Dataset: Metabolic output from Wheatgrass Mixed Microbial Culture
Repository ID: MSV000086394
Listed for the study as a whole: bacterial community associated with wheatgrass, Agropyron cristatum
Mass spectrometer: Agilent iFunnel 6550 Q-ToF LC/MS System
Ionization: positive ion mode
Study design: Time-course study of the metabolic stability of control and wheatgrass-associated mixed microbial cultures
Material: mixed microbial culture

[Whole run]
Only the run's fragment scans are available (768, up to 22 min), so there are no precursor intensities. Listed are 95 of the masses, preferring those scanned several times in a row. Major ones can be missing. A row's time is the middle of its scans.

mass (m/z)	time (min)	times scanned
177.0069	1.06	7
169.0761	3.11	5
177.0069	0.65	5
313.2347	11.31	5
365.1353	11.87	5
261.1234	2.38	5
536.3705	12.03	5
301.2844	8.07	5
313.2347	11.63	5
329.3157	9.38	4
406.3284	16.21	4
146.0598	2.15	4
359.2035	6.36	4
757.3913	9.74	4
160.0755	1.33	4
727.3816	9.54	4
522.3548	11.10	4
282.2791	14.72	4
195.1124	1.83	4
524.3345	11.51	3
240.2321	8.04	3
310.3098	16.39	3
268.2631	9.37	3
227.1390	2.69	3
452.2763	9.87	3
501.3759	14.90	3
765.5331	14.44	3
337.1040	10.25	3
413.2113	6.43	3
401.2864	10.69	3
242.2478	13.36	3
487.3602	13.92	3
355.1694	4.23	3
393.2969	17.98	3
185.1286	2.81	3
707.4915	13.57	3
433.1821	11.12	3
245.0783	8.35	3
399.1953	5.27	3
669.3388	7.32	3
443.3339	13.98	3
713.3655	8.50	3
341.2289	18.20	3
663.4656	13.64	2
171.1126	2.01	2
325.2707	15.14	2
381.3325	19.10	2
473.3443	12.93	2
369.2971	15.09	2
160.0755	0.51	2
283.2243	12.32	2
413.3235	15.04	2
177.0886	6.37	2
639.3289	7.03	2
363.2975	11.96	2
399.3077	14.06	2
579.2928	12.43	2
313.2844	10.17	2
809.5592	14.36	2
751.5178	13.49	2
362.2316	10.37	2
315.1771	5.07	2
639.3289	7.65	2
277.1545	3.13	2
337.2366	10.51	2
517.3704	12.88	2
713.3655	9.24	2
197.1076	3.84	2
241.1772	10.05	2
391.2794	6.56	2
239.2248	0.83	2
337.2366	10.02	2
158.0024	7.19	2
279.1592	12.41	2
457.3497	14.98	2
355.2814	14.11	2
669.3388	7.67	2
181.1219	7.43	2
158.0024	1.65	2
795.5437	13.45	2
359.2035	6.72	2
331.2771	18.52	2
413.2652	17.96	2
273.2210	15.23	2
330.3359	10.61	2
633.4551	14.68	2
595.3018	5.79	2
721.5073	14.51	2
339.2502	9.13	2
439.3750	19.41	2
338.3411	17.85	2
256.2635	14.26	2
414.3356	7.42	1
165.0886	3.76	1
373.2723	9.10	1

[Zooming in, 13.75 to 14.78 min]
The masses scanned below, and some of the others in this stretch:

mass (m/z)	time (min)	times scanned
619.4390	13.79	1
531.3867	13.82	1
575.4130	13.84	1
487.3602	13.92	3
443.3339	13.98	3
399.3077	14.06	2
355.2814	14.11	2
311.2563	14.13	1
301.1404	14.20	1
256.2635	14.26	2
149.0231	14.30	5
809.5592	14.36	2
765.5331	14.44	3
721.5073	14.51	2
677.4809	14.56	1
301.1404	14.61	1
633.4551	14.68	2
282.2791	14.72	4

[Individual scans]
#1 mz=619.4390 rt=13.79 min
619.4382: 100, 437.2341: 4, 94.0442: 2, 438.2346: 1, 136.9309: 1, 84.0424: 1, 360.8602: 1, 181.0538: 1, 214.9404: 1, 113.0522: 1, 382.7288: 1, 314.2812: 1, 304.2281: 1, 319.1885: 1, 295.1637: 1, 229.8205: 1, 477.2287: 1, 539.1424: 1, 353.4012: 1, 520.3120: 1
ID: Tentative composition C31H64NaO10+. This scan alone may not settle the call.

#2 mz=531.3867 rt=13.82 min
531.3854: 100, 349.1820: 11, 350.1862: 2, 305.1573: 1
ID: Tentative composition C27H56NaO8+. (p = 0.88). Likely class: Organooxygen compounds.
Structure candidates for C27H56O8 [M+Na]+, most likely first:
CCCCCCCCCCCCCOCCOCCOCCOCCOCCOCCOCCO 27%
CC(C)CCCCCCCCCCOCCOCCOCCOCCOCCOCCOCCO 9%
CCCCC(CCCC)(CCCC)OCCOCCOCCOCCOCCOCCOCCO 3%
other 61%
Assigned peaks:
m/z 305.1573 C12H26NaO7+
m/z 349.1820 C14H30NaO8+
m/z 531.3854 C27H56NaO8+ precursor

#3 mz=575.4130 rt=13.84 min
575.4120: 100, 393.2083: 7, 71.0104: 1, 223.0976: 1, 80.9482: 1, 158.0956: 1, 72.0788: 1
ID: Tentative composition C29H60NaO9+. This scan alone may not settle the call. (p = 0.79).
Assigned peaks:
m/z 71.0104 CH4NaO2+
m/z 393.2083 C16H34NaO9+
m/z 575.4120 C29H60NaO9+ precursor

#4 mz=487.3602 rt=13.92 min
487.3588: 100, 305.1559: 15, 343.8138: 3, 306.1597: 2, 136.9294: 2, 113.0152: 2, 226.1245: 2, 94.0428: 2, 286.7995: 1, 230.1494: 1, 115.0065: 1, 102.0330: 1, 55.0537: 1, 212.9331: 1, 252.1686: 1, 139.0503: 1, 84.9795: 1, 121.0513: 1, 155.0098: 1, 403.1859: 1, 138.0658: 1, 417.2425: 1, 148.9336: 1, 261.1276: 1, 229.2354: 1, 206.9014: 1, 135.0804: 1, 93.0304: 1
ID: Tentative composition C25H52NaO7+. (p = 0.55). Likely class: Organooxygen compounds.
Structure candidates for C25H52O7 [M+Na]+, most likely first:
CCCCCCCCCCCCCOCCOCCOCCOCCOCCOCCO 10%
other 90%
Assigned peaks:
m/z 55.0537 C4H7+
m/z 135.0804 C9H11O+
m/z 305.1559 C12H26NaO7+
m/z 487.3588 C25H52NaO7+ precursor

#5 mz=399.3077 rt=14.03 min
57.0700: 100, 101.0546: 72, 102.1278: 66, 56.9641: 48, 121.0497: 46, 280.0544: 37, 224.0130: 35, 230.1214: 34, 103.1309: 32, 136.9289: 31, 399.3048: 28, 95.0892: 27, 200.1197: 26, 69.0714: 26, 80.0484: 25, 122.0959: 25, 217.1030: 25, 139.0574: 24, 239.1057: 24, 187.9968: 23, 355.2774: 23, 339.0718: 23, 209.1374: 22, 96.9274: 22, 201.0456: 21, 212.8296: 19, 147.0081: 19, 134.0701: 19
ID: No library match. No formula scored well. Low-mass fragments fit 122.0959 C8H12N+, 102.1278 C6H16N+, 57.0700 C4H9+.

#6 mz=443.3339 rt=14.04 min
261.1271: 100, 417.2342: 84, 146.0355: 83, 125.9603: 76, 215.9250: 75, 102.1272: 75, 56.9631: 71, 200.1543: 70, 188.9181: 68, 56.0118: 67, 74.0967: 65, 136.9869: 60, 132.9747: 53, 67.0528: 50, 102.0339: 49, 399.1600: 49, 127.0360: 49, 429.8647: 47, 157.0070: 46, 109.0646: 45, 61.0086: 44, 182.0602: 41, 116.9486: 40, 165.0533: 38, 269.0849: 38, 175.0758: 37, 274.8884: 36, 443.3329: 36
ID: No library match. No formula scored well. Low-mass fragments fit 109.0646 C7H9O+, 102.1272 C6H16N+, 102.0339 C7H4N+, 74.0967 C4H12N+.

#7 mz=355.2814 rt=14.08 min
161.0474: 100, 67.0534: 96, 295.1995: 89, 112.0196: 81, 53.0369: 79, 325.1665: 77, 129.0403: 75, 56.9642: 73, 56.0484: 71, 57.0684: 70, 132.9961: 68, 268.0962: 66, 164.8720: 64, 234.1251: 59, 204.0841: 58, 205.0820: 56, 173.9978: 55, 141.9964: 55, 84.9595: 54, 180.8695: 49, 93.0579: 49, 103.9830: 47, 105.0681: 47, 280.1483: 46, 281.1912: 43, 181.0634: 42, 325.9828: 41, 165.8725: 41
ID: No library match. No formula scored well. Low-mass fragments fit 67.0534 C5H7+.

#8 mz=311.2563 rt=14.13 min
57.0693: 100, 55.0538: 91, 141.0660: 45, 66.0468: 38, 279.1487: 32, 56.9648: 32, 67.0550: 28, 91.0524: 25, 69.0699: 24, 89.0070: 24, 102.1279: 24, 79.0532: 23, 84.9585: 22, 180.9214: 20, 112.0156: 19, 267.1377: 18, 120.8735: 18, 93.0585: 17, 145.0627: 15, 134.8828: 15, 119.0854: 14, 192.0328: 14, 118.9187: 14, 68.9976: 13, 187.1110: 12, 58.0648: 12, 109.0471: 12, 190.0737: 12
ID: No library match. No formula scored well. Low-mass fragments fit 102.1279 C6H16N+, 69.0699 C5H9+, 58.0648 C3H8N+, 57.0693 C4H9+, 55.0538 C4H7+.

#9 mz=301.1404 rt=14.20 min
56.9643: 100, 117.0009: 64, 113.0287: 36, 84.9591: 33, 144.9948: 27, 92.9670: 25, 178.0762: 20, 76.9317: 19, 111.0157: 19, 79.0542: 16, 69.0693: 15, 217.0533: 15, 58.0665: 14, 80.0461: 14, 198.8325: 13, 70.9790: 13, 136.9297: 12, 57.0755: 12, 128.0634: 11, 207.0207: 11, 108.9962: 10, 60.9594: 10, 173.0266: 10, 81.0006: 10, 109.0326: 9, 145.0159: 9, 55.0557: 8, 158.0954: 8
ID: Tentative composition C16H22NaO4+. This scan alone may not settle the call. Much of the strong signal is not assigned to this ion.

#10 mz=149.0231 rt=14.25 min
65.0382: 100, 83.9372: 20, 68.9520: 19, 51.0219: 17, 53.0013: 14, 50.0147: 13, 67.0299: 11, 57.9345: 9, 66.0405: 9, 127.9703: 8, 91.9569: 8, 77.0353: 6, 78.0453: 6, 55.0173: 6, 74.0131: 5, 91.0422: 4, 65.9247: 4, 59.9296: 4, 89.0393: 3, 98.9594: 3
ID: The ion is C8H5O3+. (p = 0.91).
Assigned peaks:
m/z 50.0147 C4H2+•
m/z 51.0219 C4H3+ (loss of C4H2O3)
m/z 53.0013 C3HO+ (loss of C5H4O2)
m/z 65.0382 C5H5+ (loss of C3O3)

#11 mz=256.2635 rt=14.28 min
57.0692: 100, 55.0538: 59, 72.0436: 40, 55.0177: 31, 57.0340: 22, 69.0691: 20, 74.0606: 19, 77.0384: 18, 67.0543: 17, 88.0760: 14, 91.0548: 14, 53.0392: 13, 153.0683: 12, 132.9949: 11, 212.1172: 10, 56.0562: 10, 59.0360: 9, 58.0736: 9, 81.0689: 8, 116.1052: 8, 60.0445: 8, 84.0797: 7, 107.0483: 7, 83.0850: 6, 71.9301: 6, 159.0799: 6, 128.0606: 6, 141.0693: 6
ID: C16H34NO+; most likely C16H33NO as [M+H]+. No structure assigned. (p = 0.95).
Structure candidates for C16H33NO [M+H]+, most likely first:
Palmitamide, CCCCCCCCCCCCCCCC(N)=O 8%
other 92%
Assigned peaks:
m/z 53.0392 C4H5+
m/z 55.0177 C3H3O+
m/z 55.0538 C4H7+
m/z 57.0340 C3H5O+
m/z 57.0692 C4H9+
m/z 60.0445 C2H6NO+
m/z 67.0543 C5H7+
m/z 69.0691 C5H9+
m/z 72.0436 C3H6NO+
m/z 74.0606 C3H8NO+
m/z 81.0689 C6H9+
m/z 83.0850 C6H11+
m/z 84.0797 C5H10N+
m/z 88.0760 C4H10NO+

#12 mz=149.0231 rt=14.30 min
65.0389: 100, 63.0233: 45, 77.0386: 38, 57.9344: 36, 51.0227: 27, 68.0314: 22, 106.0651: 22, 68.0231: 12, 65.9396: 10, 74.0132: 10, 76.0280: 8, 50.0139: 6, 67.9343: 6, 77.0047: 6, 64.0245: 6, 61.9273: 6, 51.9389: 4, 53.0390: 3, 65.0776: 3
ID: The ion is C8H5O3+. (p = 0.99).
Assigned peaks:
m/z 51.0227 C4H3+ (loss of C4H2O3)
m/z 63.0233 C5H3+ (loss of C3H2O3)
m/z 65.0389 C5H5+ (loss of C3O3)
m/z 77.0386 C6H5+ (loss of C2O3)

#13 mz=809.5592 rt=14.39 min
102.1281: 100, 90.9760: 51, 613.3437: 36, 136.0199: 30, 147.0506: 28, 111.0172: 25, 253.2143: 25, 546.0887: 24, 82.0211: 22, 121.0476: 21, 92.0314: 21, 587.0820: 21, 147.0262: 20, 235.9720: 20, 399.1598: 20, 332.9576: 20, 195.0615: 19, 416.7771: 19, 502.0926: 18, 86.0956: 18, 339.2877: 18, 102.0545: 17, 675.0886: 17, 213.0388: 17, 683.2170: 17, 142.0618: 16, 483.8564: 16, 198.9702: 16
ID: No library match. No formula scored well. Low-mass fragments fit 102.1281 C6H16N+, 102.0545 C4H8NO2+, 86.0956 C5H12N+. Possible markers: 86.0956 (leucine or isoleucine immonium).

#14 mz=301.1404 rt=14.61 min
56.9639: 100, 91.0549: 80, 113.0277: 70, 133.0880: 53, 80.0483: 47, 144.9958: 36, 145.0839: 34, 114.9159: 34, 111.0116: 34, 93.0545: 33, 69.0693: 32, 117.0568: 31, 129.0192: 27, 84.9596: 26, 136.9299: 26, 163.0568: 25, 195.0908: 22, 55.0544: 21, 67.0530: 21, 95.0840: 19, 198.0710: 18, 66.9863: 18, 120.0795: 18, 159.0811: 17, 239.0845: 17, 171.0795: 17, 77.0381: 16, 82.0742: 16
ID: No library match. No formula scored well. Low-mass fragments fit 93.0545 C3H9O3+, 77.0381 C6H5+, 69.0693 C5H9+, 55.0544 C4H7+.

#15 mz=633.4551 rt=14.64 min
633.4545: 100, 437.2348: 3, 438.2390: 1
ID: Tentative composition C32H66NaO10+. (p = 0.54).
Structure candidates for C32H66O10 [M+Na]+, most likely first:
CCCCCCCCCCCCCCOCCOCCOCCOCCOCCOCCOCCOCCOCCO 22%
other 78%
Assigned peaks:
m/z 437.2348 C18H38NaO10+
m/z 633.4545 C32H66NaO10+ precursor

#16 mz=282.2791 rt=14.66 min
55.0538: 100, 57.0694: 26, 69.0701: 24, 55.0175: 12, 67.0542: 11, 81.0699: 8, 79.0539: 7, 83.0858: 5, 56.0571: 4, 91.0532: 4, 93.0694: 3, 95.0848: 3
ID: The ion is C18H36NO+. (p = 1.00). Likely class: Fatty Acyls.
Assigned peaks:
m/z 55.0175 C3H3O+
m/z 55.0538 C4H7+
m/z 57.0694 C4H9+
m/z 67.0542 C5H7+
m/z 69.0701 C5H9+
m/z 79.0539 C6H7+
m/z 81.0699 C6H9+
m/z 83.0858 C6H11+
m/z 91.0532 C7H7+

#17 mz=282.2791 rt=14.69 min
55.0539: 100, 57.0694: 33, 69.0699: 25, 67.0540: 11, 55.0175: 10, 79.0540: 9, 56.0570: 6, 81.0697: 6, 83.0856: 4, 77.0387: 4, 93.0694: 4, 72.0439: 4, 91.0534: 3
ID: The ion is C18H36NO+. (p = 1.00). Likely class: Fatty Acyls.
Assigned peaks:
m/z 55.0175 C3H3O+
m/z 55.0539 C4H7+
m/z 57.0694 C4H9+
m/z 67.0540 C5H7+
m/z 69.0699 C5H9+
m/z 79.0540 C6H7+
m/z 81.0697 C6H9+
m/z 83.0856 C6H11+

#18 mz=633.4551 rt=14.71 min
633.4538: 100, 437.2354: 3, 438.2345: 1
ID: Tentative composition C32H66NaO10+. (p = 0.54).
Structure candidates for C32H66O10 [M+Na]+, most likely first:
CCCCCCCCCCCCCCOCCOCCOCCOCCOCCOCCOCCOCCOCCO 22%
other 78%
Assigned peaks:
m/z 437.2354 C18H38NaO10+
m/z 633.4538 C32H66NaO10+ precursor

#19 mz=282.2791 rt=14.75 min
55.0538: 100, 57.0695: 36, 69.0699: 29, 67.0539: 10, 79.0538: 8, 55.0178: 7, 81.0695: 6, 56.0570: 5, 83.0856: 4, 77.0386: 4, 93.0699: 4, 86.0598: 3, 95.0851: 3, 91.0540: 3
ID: The ion is C18H36NO+. (p = 1.00). Likely class: Fatty Acyls.
Assigned peaks:
m/z 55.0178 C3H3O+
m/z 55.0538 C4H7+
m/z 57.0695 C4H9+
m/z 67.0539 C5H7+
m/z 69.0699 C5H9+
m/z 77.0386 C6H5+
m/z 79.0538 C6H7+
m/z 81.0695 C6H9+
m/z 83.0856 C6H11+

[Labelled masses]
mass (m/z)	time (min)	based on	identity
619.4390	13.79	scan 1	tentatively C31H64NaO10+, in a PEG-type series, so probably a contaminant
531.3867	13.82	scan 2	tentatively C27H56NaO8+, in a PEG-type series, so probably a contaminant
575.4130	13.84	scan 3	tentatively C29H60NaO9+, in a PEG-type series, so probably a contaminant
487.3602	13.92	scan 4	tentatively C25H52NaO7+, in a PEG-type series, so probably a contaminant
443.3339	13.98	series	likely an ethoxylated polymer, in a series 44.026 Da apart in neutral mass
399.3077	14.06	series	likely an ethoxylated polymer, in a series 44.026 Da apart in neutral mass
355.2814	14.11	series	likely an ethoxylated polymer, in a series 44.026 Da apart in neutral mass
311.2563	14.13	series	likely an ethoxylated polymer, in a series 44.026 Da apart in neutral mass
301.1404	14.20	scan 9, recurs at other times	tentatively C16H22NaO4+ (the spectrum may be mixed) (perhaps background, or a peak's tail)
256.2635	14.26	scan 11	probably C16H33NO [M+H]+
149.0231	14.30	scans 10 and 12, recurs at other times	C8H5O3+ (perhaps background, or a peak's tail)
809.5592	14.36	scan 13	not assigned
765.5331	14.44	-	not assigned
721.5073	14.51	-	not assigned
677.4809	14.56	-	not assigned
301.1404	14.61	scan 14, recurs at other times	not assigned (perhaps background, or a peak's tail)
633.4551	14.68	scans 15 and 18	tentatively C32H66NaO10+
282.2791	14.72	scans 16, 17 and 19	C18H36NO+